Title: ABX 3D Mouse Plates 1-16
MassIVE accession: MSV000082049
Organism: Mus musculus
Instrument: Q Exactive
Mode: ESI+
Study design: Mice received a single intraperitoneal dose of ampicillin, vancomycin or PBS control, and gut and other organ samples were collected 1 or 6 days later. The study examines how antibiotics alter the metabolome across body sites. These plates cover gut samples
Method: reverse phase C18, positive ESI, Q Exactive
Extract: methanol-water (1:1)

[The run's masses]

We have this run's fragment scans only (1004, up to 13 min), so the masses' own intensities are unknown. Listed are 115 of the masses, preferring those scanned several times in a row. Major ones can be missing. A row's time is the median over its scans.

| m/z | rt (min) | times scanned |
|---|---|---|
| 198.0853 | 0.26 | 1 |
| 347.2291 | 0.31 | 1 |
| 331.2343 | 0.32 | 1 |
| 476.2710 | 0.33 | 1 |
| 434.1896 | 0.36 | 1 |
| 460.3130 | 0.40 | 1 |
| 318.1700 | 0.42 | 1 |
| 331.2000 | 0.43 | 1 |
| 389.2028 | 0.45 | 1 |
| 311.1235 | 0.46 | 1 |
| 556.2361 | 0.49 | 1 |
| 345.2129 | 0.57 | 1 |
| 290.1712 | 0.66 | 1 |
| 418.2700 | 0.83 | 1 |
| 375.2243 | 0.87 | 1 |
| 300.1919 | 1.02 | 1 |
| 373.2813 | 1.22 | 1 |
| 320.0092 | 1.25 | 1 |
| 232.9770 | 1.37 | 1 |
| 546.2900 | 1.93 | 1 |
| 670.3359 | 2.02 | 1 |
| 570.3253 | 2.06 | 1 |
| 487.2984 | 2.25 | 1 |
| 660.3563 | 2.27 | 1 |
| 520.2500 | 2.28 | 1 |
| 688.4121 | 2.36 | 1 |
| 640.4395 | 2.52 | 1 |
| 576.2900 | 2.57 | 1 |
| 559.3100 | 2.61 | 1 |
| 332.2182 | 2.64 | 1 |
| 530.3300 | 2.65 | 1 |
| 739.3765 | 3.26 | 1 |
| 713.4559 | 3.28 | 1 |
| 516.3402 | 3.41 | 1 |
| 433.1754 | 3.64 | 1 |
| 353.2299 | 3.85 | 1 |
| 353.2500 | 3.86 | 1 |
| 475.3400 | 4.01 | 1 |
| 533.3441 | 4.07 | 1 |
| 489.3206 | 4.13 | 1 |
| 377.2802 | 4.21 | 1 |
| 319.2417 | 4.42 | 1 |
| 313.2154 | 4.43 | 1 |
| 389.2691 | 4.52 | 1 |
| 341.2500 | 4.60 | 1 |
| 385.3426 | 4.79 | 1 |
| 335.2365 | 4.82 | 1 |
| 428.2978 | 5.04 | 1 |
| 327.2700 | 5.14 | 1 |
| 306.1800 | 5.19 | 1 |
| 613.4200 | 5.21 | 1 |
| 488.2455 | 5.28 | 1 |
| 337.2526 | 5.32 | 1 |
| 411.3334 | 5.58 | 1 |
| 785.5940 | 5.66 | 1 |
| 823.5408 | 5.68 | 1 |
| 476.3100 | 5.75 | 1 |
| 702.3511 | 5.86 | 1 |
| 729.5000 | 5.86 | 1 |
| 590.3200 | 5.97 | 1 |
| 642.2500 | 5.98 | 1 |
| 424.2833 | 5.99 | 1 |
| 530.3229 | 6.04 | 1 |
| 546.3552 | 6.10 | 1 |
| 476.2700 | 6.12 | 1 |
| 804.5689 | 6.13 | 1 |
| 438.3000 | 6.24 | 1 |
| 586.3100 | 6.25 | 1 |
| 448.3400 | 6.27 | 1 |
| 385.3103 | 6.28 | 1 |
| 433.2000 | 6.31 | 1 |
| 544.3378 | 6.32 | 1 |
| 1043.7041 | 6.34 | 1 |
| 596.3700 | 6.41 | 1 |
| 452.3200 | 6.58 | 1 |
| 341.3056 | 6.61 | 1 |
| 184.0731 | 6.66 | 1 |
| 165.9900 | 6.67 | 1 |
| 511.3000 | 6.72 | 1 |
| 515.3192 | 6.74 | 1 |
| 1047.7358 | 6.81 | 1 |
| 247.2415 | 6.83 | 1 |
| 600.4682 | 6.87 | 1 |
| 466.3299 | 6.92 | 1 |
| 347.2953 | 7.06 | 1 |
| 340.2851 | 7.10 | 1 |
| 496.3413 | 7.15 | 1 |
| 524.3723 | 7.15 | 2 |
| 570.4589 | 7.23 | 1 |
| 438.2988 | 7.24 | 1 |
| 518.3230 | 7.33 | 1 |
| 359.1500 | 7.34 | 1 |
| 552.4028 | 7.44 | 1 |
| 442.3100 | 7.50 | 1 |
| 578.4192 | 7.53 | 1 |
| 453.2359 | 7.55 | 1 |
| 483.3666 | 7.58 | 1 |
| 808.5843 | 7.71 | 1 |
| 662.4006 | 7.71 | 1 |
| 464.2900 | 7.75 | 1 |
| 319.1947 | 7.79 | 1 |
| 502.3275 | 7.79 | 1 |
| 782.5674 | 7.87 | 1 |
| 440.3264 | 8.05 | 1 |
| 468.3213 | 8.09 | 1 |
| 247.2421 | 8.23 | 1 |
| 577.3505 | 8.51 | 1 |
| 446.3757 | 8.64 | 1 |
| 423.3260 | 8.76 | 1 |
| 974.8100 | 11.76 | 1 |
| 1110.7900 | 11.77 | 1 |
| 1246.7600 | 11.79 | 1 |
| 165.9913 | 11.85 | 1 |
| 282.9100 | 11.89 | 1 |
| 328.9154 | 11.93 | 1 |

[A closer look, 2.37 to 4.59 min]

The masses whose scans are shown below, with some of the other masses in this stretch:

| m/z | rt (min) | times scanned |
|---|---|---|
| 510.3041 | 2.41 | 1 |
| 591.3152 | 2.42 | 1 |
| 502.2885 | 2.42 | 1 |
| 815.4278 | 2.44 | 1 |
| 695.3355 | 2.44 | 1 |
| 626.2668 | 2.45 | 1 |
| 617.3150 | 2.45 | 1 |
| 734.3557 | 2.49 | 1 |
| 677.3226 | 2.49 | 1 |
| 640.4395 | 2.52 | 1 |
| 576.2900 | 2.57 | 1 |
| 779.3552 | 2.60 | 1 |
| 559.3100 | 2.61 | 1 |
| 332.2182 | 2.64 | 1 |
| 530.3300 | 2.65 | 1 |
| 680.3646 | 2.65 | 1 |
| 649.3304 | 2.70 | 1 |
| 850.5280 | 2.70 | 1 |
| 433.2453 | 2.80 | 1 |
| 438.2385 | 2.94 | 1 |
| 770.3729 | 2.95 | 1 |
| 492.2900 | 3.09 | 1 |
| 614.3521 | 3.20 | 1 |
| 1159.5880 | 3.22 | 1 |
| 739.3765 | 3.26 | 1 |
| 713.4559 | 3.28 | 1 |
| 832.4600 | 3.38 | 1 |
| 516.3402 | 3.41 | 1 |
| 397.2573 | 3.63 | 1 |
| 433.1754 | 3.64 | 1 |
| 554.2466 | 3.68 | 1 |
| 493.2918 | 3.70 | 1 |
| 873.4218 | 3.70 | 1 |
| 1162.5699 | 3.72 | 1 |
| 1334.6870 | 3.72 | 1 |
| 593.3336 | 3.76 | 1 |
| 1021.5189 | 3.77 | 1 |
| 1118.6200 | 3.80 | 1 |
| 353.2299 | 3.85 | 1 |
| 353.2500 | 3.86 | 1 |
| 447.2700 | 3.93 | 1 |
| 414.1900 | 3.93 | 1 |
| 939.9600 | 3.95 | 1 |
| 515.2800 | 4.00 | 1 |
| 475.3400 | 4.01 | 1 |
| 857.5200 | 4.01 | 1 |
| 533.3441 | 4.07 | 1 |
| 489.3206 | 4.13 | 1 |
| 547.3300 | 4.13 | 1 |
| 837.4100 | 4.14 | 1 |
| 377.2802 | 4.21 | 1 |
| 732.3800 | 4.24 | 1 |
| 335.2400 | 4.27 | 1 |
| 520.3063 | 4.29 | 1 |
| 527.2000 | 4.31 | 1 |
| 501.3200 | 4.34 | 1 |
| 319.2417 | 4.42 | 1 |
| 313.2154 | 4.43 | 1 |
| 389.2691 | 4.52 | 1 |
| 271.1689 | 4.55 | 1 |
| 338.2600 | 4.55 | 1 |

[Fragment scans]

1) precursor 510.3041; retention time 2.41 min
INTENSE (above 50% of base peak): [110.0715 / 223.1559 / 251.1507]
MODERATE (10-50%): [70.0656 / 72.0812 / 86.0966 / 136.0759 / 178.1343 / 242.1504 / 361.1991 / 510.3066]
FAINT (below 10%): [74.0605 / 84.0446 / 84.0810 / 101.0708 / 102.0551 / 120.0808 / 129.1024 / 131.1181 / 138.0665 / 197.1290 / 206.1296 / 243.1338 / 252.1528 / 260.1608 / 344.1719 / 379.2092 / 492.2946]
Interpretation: C23H40N7O6+; most likely C23H39N7O6 as [M+H]+. No structure assigned.
Annotated peaks:
- m/z 70.0656 C4H8N+
- m/z 72.0812 C4H10N+
- m/z 74.0605 C3H8NO+
- m/z 84.0446 C4H6NO+
- m/z 84.0810 C5H10N+
- m/z 86.0966 C5H12N+
- m/z 102.0551 C4H8NO2+
- m/z 110.0715 C5H8N3+
- m/z 120.0808 C8H10N+
- m/z 129.1024 C6H13N2O+
- m/z 131.1181 C6H15N2O+
- m/z 136.0759 C8H10NO+
- m/z 138.0665 C6H8N3O+
- m/z 178.1343 C10H16N3+
- m/z 206.1296 C11H16N3O+
- m/z 223.1559 C11H19N4O+
- m/z 242.1504 C11H20N3O3+
- m/z 243.1338 C11H19N2O4+
- m/z 251.1507 C12H19N4O2+
- m/z 260.1608 C11H22N3O4+
- m/z 361.1991 C17H25N6O3+
- m/z 379.2092 C17H27N6O4+
- m/z 510.3066 precursor

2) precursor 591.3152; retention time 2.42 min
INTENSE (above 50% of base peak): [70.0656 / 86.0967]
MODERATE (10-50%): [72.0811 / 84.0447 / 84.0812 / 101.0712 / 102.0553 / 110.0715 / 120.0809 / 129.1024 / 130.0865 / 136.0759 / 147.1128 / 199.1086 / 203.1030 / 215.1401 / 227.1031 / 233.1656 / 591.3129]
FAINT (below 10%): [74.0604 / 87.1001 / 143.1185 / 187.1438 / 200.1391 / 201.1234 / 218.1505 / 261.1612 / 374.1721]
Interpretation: Tentative composition C28H43N6O8+.
Annotated peaks:
- m/z 70.0656 C4H8N+
- m/z 72.0811 C4H10N+
- m/z 74.0604 C3H8NO+
- m/z 84.0447 C4H6NO+
- m/z 84.0812 C5H10N+
- m/z 86.0967 C5H12N+
- m/z 101.0712 C4H9N2O+
- m/z 102.0553 C4H8NO2+
- m/z 110.0715 C5H8N3+
- m/z 120.0809 C8H10N+
- m/z 129.1024 C6H13N2O+
- m/z 130.0865 C6H12NO2+
- m/z 136.0759 C8H10NO+
- m/z 143.1185 C7H15N2O+
- m/z 147.1128 C6H15N2O2+
- m/z 187.1438 C9H19N2O2+
- m/z 199.1086 C9H15N2O3+
- m/z 200.1391 C9H18N3O2+
- m/z 201.1234 C9H17N2O3+
- m/z 203.1030 C8H15N2O4+
- m/z 215.1401 C10H19N2O3+
- m/z 218.1505 C9H20N3O3+
- m/z 227.1031 C10H15N2O4+
- m/z 233.1656 C14H21N2O+
- m/z 261.1612 C15H21N2O2+
- m/z 374.1721 C19H24N3O5+
- m/z 591.3129 precursor

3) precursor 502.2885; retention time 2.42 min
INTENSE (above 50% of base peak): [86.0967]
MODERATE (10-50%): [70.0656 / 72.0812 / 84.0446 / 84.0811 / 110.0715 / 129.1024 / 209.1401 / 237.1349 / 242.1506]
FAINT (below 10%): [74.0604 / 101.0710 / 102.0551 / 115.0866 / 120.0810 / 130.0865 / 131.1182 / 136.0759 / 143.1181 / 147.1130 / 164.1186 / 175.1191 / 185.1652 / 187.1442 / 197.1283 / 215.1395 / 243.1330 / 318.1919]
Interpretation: Tentative composition C22H40N5O8+. Another ion of the same compound would help confirm this.
Annotated peaks:
- m/z 70.0656 C4H8N+
- m/z 72.0812 C4H10N+
- m/z 74.0604 C3H8NO+
- m/z 84.0446 C4H6NO+
- m/z 84.0811 C5H10N+
- m/z 86.0967 C5H12N+
- m/z 101.0710 C4H9N2O+
- m/z 102.0551 C4H8NO2+
- m/z 110.0715 C5H8N3+
- m/z 115.0866 C5H11N2O+
- m/z 120.0810 C8H10N+
- m/z 129.1024 C6H13N2O+
- m/z 130.0865 C6H12NO2+
- m/z 131.1182 C6H15N2O+
- m/z 136.0759 C8H10NO+
- m/z 147.1130 C6H15N2O2+
- m/z 164.1186 C9H14N3+
- m/z 175.1191 C6H15N4O2+
- m/z 185.1652 C10H21N2O+
- m/z 187.1442 C9H19N2O2+
- m/z 197.1283 C10H17N2O2+
- m/z 209.1401 C10H17N4O+
- m/z 215.1395 C10H19N2O3+
- m/z 237.1349 C11H17N4O2+
- m/z 242.1506 C11H20N3O3+
- m/z 318.1919 C15H28NO6+

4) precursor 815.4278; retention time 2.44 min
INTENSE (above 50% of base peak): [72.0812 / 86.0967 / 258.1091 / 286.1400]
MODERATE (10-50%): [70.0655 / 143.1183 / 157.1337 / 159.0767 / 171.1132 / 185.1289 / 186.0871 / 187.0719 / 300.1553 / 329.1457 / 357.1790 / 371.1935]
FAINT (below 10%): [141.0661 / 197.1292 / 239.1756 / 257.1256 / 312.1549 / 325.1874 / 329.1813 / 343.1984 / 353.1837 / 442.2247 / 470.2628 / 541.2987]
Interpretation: Small ions: 171.1132 C8H15N2O2+, 159.0767 C6H11N2O3+, 157.1337 C8H17N2O+, 143.1183 C7H15N2O+, 141.0661 C6H9N2O2+, 86.0967 C5H12N+, 72.0812 C4H10N+, 70.0655 C4H8N+. Often a marker: 86.0967 (leucine or isoleucine immonium), 70.0655 (proline immonium); isomers are possible.

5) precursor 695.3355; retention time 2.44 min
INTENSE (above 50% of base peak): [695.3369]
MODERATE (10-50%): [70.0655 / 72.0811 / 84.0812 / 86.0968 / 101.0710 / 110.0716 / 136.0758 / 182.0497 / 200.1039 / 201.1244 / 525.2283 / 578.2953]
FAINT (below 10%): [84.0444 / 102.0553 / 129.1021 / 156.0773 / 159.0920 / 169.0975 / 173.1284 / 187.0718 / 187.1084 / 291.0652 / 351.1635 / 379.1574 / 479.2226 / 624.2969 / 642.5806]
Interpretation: Tentative composition C28H48N8NaO11+. Another ion of the same compound would help confirm this.
Annotated peaks:
- m/z 70.0655 C4H8N+
- m/z 72.0811 C4H10N+
- m/z 84.0444 C4H6NO+
- m/z 84.0812 C5H10N+
- m/z 86.0968 C5H12N+
- m/z 101.0710 C4H9N2O+
- m/z 102.0553 C4H8NO2+
- m/z 110.0716 C5H8N3+
- m/z 129.1021 C6H13N2O+
- m/z 136.0758 C8H10NO+
- m/z 156.0773 C6H10N3O2+
- m/z 159.0920 C10H11N2+
- m/z 169.0975 C8H13N2O2+
- m/z 173.1284 C8H17N2O2+
- m/z 187.0718 C7H11N2O4+
- m/z 187.1084 C8H15N2O3+
- m/z 200.1039 C8H14N3O3+
- m/z 201.1244 C9H17N2O3+
- m/z 578.2953 C26H40N7O8+
- m/z 624.2969 C25H43N7NaO10+ (C3H5NO lost)
- m/z 695.3369 precursor

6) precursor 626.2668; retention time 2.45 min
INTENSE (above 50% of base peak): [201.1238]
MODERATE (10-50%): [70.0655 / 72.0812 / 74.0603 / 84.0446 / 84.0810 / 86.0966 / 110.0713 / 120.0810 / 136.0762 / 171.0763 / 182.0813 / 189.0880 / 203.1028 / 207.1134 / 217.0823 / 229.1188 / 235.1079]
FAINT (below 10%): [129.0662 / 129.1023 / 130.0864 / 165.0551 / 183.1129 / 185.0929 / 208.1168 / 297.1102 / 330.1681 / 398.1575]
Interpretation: [M+H]+ of C27H39N5O12; a weak lead is CC(C)CC(NC(=O)C(N)CC(=O)O)C(=O)NC(C(=O)NC(CC(=O)O)C(=O)NC(Cc1ccc(O)cc1)C(=O)O)C(C)O or something close to it.
Annotated peaks:
- m/z 70.0655 C4H8N+
- m/z 72.0812 C4H10N+
- m/z 74.0603 C3H8NO+
- m/z 84.0446 C4H6NO+
- m/z 84.0810 C5H10N+
- m/z 86.0966 C5H12N+
- m/z 110.0713 C5H8N3+
- m/z 120.0810 C8H10N+
- m/z 129.0662 C5H9N2O2+
- m/z 129.1023 C6H13N2O+
- m/z 130.0864 C6H12NO2+
- m/z 136.0762 C8H10NO+
- m/z 165.0551 C9H9O3+
- m/z 171.0763 C7H11N2O3+
- m/z 182.0813 C9H12NO3+
- m/z 183.1129 C9H15N2O2+
- m/z 185.0929 C8H13N2O3+
- m/z 189.0880 C7H13N2O4+
- m/z 201.1238 C9H17N2O3+
- m/z 203.1028 C8H15N2O4+
- m/z 207.1134 C11H15N2O2+
- m/z 217.0823 C8H13N2O5+
- m/z 229.1188 C10H17N2O4+
- m/z 235.1079 C12H15N2O3+
- m/z 297.1102 C16H15N3O3+•
- m/z 398.1575 C17H24N3O8+

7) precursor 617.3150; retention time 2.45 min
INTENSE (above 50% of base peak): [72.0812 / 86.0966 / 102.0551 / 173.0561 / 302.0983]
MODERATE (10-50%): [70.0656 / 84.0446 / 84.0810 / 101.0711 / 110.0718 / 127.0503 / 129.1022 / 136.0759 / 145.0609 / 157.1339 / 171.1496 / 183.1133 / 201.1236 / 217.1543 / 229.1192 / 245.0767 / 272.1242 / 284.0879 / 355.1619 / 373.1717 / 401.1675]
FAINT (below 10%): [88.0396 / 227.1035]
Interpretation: Tentative composition C26H45N6O11+. This spectrum alone may not be enough to confirm it.
Annotated peaks:
- m/z 70.0656 C4H8N+
- m/z 72.0812 C4H10N+
- m/z 84.0446 C4H6NO+
- m/z 84.0810 C5H10N+
- m/z 86.0966 C5H12N+
- m/z 88.0396 C3H6NO2+
- m/z 101.0711 C4H9N2O+
- m/z 102.0551 C4H8NO2+
- m/z 110.0718 C5H8N3+
- m/z 127.0503 C5H7N2O2+
- m/z 129.1022 C6H13N2O+
- m/z 136.0759 C8H10NO+
- m/z 145.0609 C5H9N2O3+
- m/z 157.1339 C8H17N2O+
- m/z 171.1496 C9H19N2O+
- m/z 173.0561 C6H9N2O4+
- m/z 183.1133 C9H15N2O2+
- m/z 201.1236 C9H17N2O3+
- m/z 217.1543 C10H21N2O3+
- m/z 245.0767 C9H13N2O6+
- m/z 272.1242 C11H18N3O5+
- m/z 284.0879 C11H14N3O6+
- m/z 401.1675 C16H25N4O8+

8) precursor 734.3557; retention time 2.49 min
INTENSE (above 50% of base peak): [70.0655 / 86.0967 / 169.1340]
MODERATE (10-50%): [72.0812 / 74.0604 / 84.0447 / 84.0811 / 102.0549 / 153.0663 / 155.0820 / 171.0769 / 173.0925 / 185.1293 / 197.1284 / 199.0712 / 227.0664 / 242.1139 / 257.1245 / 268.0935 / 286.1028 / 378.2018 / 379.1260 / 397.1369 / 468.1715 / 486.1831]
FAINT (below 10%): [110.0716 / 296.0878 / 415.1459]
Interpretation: C30H52N7O14+; most likely C30H51N7O14 as [M+H]+. No structure assigned. Likely class: Polypeptides.
Annotated peaks:
- m/z 70.0655 C4H8N+
- m/z 72.0812 C4H10N+
- m/z 74.0604 C3H8NO+
- m/z 84.0447 C4H6NO+
- m/z 84.0811 C5H10N+
- m/z 86.0967 C5H12N+
- m/z 102.0549 C4H8NO2+
- m/z 110.0716 C5H8N3+
- m/z 153.0663 C7H9N2O2+
- m/z 155.0820 C7H11N2O2+
- m/z 169.1340 C9H17N2O+
- m/z 171.0769 C7H11N2O3+
- m/z 173.0925 C7H13N2O3+
- m/z 185.1293 C9H17N2O2+
- m/z 197.1284 C10H17N2O2+
- m/z 199.0712 C8H11N2O4+
- m/z 227.0664 C9H11N2O5+
- m/z 242.1139 C10H16N3O4+
- m/z 296.0878 C12H14N3O6+
- m/z 397.1369 C16H21N4O8+

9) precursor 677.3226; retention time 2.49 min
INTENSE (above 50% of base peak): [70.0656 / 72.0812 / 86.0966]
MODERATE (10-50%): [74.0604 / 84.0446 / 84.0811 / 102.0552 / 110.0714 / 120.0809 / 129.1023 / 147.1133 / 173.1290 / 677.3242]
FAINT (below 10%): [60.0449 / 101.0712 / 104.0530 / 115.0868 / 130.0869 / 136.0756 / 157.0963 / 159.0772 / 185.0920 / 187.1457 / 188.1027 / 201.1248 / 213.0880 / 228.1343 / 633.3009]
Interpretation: Tentative composition C28H46N8NaO10+. Another ion of the same compound would help confirm this.
Annotated peaks:
- m/z 60.0449 C2H6NO+
- m/z 70.0656 C4H8N+
- m/z 72.0812 C4H10N+
- m/z 74.0604 C3H8NO+
- m/z 84.0446 C4H6NO+
- m/z 84.0811 C5H10N+
- m/z 86.0966 C5H12N+
- m/z 101.0712 C4H9N2O+
- m/z 102.0552 C4H8NO2+
- m/z 110.0714 C5H8N3+
- m/z 115.0868 C5H11N2O+
- m/z 120.0809 C8H10N+
- m/z 129.1023 C6H13N2O+
- m/z 130.0869 C6H12NO2+
- m/z 136.0756 C8H10NO+
- m/z 147.1133 C6H15N2O2+
- m/z 159.0772 C6H11N2O3+
- m/z 173.1290 C8H17N2O2+
- m/z 185.0920 C8H13N2O3+
- m/z 188.1027 C7H14N3O3+
- m/z 228.1343 C10H18N3O3+
- m/z 677.3242 precursor

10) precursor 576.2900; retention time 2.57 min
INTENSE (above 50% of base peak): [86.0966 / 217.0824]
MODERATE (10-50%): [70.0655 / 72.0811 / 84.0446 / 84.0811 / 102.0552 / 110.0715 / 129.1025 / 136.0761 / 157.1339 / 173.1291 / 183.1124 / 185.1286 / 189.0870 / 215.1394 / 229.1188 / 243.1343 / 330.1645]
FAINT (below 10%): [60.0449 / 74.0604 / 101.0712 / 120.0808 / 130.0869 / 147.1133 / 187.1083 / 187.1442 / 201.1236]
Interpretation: C24H42N5O11+; most likely C24H41N5O11 as [M+H]+. No structure assigned. This scan alone may not settle the call.
Annotated peaks:
- m/z 60.0449 C2H6NO+
- m/z 70.0655 C4H8N+
- m/z 72.0811 C4H10N+
- m/z 74.0604 C3H8NO+
- m/z 84.0446 C4H6NO+
- m/z 84.0811 C5H10N+
- m/z 86.0966 C5H12N+
- m/z 101.0712 C4H9N2O+
- m/z 102.0552 C4H8NO2+
- m/z 110.0715 C5H8N3+
- m/z 120.0808 C8H10N+
- m/z 129.1025 C6H13N2O+
- m/z 130.0869 C6H12NO2+
- m/z 136.0761 C8H10NO+
- m/z 147.1133 C6H15N2O2+
- m/z 157.1339 C8H17N2O+
- m/z 173.1291 C8H17N2O2+
- m/z 183.1124 C9H15N2O2+
- m/z 185.1286 C9H17N2O2+
- m/z 187.1083 C8H15N2O3+
- m/z 187.1442 C9H19N2O2+
- m/z 189.0870 C7H13N2O4+
- m/z 201.1236 C9H17N2O3+
- m/z 215.1394 C10H19N2O3+
- m/z 217.0824 C8H13N2O5+
- m/z 229.1188 C10H17N2O4+
- m/z 243.1343 C11H19N2O4+

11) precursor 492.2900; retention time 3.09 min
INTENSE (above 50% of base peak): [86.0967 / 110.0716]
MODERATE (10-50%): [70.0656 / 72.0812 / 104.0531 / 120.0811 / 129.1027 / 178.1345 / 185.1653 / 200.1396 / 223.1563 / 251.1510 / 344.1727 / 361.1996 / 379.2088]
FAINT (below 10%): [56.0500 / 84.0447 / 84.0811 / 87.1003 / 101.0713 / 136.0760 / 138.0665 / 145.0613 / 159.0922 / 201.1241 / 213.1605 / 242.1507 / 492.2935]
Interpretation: Small ions: 159.0922 C10H11N2+, 145.0613 C5H9N2O3+, 138.0665 C6H8N3O+, 136.0760 C8H10NO+, 129.1027 C6H13N2O+, 120.0811 C8H10N+, 110.0716 C5H8N3+, 101.0713 C4H9N2O+, 86.0967 C5H12N+, 84.0811 C5H10N+, 84.0447 C4H6NO+, 72.0812 C4H10N+, 70.0656 C4H8N+, 56.0500 C3H6N+. Often a marker: 120.0811 (phenylalanine immonium), 110.0716 (histidine immonium), 86.0967 (leucine or isoleucine immonium); isomers are possible. Ranked ion formulas (unconfirmed): C26H42N3O4S+, score 0.39.

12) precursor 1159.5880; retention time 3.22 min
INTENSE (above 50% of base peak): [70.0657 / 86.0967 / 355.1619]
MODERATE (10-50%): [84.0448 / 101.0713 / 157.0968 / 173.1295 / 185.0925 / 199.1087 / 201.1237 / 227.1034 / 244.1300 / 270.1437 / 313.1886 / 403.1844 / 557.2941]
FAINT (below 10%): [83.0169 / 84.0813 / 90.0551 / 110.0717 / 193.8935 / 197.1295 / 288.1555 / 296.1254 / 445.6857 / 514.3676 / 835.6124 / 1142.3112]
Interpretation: Small ions: 110.0717 C5H8N3+, 101.0713 C4H9N2O+, 90.0551 C3H8NO2+, 86.0967 C5H12N+, 84.0813 C5H10N+, 84.0448 C4H6NO+, 70.0657 C4H8N+. Often a marker: 86.0967 (leucine or isoleucine immonium), 70.0657 (proline immonium); isomers are possible.

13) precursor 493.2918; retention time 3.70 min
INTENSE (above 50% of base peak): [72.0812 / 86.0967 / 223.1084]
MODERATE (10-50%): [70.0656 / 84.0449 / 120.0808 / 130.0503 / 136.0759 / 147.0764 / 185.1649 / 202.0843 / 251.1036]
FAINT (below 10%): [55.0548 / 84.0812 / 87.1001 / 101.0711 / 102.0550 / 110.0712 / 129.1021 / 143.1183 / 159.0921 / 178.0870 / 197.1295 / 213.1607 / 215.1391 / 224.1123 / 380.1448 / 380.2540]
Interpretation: Ranked ion formulas (unconfirmed): C26H41N2O7+, score 0.64. Under C26H41N2O7+: fragments: 251.1036 C12H15N2O4+, 223.1084 C11H15N2O3+, 213.1607 C11H21N2O2+, 185.1649 C10H21N2O+, 178.0870 C10H12NO2+, 159.0921 C10H11N2+, 147.0764 C5H11N2O3+, 136.0759 C8H10NO+, 130.0503 C5H8NO3+, 120.0808 C8H10N+, 102.0550 C4H8NO2+, 101.0711 C4H9N2O+, 86.0967 C5H12N+, 84.0812 C5H10N+, 84.0449 C4H6NO+, 72.0812 C4H10N+, 70.0656 C4H8N+.

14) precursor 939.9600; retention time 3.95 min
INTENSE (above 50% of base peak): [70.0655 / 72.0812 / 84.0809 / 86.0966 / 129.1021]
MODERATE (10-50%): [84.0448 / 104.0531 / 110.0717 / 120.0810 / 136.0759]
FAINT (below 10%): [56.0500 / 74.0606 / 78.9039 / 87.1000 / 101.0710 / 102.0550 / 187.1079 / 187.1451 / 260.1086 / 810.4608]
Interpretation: Small ions: 136.0759 C8H10NO+, 120.0810 C8H10N+, 102.0550 C4H8NO2+, 101.0710 C4H9N2O+, 86.0966 C5H12N+, 84.0809 C5H10N+, 84.0448 C4H6NO+, 74.0606 C3H8NO+, 72.0812 C4H10N+, 70.0655 C4H8N+. Often a marker: 120.0810 (phenylalanine immonium), 86.0966 (leucine or isoleucine immonium), 84.0809 (lysine or pipecolate immonium); isomers are possible.

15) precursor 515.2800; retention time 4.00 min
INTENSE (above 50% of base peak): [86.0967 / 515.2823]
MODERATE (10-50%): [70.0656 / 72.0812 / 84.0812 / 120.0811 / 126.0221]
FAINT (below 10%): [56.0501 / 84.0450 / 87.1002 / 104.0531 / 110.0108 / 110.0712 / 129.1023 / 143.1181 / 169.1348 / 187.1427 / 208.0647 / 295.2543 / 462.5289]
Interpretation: Small ions: 143.1181 C7H15N2O+, 120.0811 C8H10N+, 110.0712 C5H8N3+, 86.0967 C5H12N+, 84.0812 C5H10N+, 84.0450 C4H6NO+, 72.0812 C4H10N+, 70.0656 C4H8N+, 56.0501 C3H6N+. Often a marker: 120.0811 (phenylalanine immonium), 86.0967 (leucine or isoleucine immonium), 84.0812 (lysine or pipecolate immonium); isomers are possible.

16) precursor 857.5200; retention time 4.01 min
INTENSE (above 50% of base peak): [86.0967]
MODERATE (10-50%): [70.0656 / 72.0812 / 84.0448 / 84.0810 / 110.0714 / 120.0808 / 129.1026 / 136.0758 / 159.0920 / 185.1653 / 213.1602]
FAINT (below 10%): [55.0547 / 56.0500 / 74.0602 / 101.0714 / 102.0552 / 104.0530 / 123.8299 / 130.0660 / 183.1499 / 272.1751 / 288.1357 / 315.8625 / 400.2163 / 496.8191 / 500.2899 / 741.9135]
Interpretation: Small ions: 159.0920 C10H11N2+, 129.1026 C6H13N2O+, 120.0808 C8H10N+, 110.0714 C5H8N3+, 86.0967 C5H12N+, 84.0810 C5H10N+, 84.0448 C4H6NO+, 72.0812 C4H10N+, 70.0656 C4H8N+. Often a marker: 159.0920 (tryptophan immonium), 120.0808 (phenylalanine immonium), 110.0714 (histidine immonium); isomers are possible.

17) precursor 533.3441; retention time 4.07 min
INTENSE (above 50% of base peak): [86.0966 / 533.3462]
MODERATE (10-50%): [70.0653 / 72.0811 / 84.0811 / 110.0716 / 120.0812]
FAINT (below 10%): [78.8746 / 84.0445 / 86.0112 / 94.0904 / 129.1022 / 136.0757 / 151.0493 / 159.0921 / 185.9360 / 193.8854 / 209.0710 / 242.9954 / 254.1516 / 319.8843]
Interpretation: Small ions: 159.0921 C10H11N2+, 120.0812 C8H10N+, 110.0716 C5H8N3+, 86.0966 C5H12N+, 84.0811 C5H10N+, 84.0445 C4H6NO+, 72.0811 C4H10N+, 70.0653 C4H8N+. Often a marker: 120.0812 (phenylalanine immonium), 110.0716 (histidine immonium), 86.0966 (leucine or isoleucine immonium); isomers are possible.

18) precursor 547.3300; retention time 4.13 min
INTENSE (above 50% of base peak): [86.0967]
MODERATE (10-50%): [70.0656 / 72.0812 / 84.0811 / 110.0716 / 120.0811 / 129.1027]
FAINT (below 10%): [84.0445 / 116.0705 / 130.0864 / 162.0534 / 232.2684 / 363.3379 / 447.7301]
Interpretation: Small ions: 130.0864 C6H12NO2+, 129.1027 C6H13N2O+, 120.0811 C8H10N+, 116.0705 C5H10NO2+, 110.0716 C5H8N3+, 86.0967 C5H12N+, 84.0811 C5H10N+, 84.0445 C4H6NO+, 72.0812 C4H10N+, 70.0656 C4H8N+. Often a marker: 120.0811 (phenylalanine immonium), 110.0716 (histidine immonium), 86.0967 (leucine or isoleucine immonium); isomers are possible.

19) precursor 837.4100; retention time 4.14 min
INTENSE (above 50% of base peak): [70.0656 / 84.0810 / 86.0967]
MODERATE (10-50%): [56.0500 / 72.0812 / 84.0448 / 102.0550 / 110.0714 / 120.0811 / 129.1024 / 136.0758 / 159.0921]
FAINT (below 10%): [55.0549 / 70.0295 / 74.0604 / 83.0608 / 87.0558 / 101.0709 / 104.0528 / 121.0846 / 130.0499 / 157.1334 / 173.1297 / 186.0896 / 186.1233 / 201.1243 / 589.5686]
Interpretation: Small ions: 159.0921 C10H11N2+, 136.0758 C8H10NO+, 129.1024 C6H13N2O+, 120.0811 C8H10N+, 110.0714 C5H8N3+, 102.0550 C4H8NO2+, 87.0558 C3H7N2O+, 86.0967 C5H12N+, 84.0810 C5H10N+, 84.0448 C4H6NO+, 74.0604 C3H8NO+, 72.0812 C4H10N+, 70.0656 C4H8N+, 56.0500 C3H6N+. Often a marker: 136.0758 (tyrosine immonium), 120.0811 (phenylalanine immonium), 110.0714 (histidine immonium); isomers are possible.

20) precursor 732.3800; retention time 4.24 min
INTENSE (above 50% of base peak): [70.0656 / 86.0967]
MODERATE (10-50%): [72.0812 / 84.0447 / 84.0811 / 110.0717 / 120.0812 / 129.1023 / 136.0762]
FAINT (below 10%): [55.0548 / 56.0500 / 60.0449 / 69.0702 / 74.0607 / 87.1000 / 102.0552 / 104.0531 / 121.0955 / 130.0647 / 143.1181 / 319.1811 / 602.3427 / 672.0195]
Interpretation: Small ions: 136.0762 C8H10NO+, 129.1023 C6H13N2O+, 120.0812 C8H10N+, 110.0717 C5H8N3+, 86.0967 C5H12N+, 84.0811 C5H10N+, 84.0447 C4H6NO+, 72.0812 C4H10N+, 70.0656 C4H8N+, 56.0500 C3H6N+, 55.0548 C4H7+. Often a marker: 120.0812 (phenylalanine immonium), 110.0717 (histidine immonium), 86.0967 (leucine or isoleucine immonium); isomers are possible.

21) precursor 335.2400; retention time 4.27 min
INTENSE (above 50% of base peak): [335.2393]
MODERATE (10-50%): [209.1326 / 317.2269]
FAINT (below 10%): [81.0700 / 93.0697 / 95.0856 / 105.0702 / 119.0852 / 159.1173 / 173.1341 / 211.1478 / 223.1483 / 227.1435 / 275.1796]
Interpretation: Small ions: 159.1173 C12H15+, 119.0852 C9H11+, 105.0702 C8H9+, 95.0856 C7H11+, 93.0697 C7H9+, 81.0700 C6H9+.

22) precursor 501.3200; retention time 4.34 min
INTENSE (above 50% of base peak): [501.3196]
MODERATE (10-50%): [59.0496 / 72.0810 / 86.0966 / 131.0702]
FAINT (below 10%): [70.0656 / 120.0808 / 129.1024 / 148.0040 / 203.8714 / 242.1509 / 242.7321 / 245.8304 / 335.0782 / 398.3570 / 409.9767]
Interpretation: Small ions: 129.1024 C6H13N2O+, 120.0808 C8H10N+, 86.0966 C5H12N+, 72.0810 C4H10N+, 70.0656 C4H8N+, 59.0496 C3H7O+. Often a marker: 86.0966 (leucine or isoleucine immonium), 70.0656 (proline immonium); isomers are possible.

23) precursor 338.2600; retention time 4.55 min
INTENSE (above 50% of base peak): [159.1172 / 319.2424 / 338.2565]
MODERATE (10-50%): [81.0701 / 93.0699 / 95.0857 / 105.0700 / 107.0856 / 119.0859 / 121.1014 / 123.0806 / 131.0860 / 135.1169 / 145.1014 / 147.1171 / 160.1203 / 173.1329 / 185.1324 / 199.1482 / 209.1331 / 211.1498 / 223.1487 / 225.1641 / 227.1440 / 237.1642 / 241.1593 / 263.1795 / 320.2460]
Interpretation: Small ions: 173.1329 C13H17+, 159.1172 C12H15+, 147.1171 C11H15+, 145.1014 C11H13+, 135.1169 C10H15+, 131.0860 C10H11+, 123.0806 C8H11O+, 121.1014 C9H13+, 119.0859 C9H11+, 107.0856 C8H11+, 105.0700 C8H9+, 95.0857 C7H11+, 93.0699 C7H9+, 81.0701 C6H9+.

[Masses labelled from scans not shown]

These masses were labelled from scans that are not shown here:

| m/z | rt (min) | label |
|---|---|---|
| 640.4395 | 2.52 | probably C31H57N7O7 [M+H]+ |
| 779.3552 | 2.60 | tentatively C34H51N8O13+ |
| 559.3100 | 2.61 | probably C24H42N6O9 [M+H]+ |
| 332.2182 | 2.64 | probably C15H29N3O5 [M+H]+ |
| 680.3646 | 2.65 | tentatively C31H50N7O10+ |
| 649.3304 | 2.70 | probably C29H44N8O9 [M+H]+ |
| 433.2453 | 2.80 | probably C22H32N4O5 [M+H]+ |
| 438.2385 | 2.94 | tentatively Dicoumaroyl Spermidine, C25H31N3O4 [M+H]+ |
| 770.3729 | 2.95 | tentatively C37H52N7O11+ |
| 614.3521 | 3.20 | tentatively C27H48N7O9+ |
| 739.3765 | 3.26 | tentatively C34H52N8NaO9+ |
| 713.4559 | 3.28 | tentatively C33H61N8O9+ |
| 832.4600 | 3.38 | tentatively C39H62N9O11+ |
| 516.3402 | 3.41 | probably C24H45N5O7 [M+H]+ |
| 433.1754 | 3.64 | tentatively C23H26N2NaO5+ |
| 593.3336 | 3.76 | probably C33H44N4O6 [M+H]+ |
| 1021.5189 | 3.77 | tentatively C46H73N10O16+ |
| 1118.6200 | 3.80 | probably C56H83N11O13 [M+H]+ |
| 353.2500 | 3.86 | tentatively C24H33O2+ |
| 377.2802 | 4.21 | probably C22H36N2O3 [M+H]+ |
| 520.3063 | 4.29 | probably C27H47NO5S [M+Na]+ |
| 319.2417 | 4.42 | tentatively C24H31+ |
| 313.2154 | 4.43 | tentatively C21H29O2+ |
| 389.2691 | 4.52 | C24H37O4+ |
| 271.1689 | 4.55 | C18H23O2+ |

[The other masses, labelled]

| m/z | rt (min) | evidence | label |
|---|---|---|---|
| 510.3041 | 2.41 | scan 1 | probably C23H39N7O6 [M+H]+ |
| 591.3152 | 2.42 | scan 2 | tentatively C28H43N6O8+ |
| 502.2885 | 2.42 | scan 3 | tentatively C22H40N5O8+ |
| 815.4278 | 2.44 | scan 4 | unassigned |
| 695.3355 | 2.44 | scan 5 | tentatively C28H48N8NaO11+ |
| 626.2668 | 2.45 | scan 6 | tentatively CC(C)CC(NC(=O)C(N)CC(=O)O)C(=O)NC(C(=O)NC(CC(=O)O)C(=O)NC(Cc1ccc(O)cc1)C(=O)O)C(C)O or an isomer, C27H39N5O12 [M+H]+ |
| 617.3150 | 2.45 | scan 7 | tentatively C26H45N6O11+ |
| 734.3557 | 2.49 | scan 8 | probably C30H51N7O14 [M+H]+ |
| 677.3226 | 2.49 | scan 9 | tentatively C28H46N8NaO10+ |
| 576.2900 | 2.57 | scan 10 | probably C24H41N5O11 [M+H]+ |
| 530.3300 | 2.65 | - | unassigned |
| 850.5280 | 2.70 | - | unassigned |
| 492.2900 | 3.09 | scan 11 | unassigned |
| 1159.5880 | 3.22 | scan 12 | unassigned |
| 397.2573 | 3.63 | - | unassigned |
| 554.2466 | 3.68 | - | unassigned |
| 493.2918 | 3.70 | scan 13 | unassigned |
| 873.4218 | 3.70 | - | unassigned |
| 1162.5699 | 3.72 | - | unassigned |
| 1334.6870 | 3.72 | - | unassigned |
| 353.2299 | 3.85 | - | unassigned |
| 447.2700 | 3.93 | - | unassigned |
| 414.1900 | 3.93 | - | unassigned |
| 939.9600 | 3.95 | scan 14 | unassigned |
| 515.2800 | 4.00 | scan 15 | unassigned |
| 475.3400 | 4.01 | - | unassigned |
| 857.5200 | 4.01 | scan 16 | unassigned |
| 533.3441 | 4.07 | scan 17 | unassigned |
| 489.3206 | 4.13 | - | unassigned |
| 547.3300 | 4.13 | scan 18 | unassigned |
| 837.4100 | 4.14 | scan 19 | unassigned |
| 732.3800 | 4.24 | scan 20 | unassigned |
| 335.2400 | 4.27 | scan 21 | unassigned |
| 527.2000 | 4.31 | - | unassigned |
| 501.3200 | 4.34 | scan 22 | unassigned |
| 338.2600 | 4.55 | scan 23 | unassigned |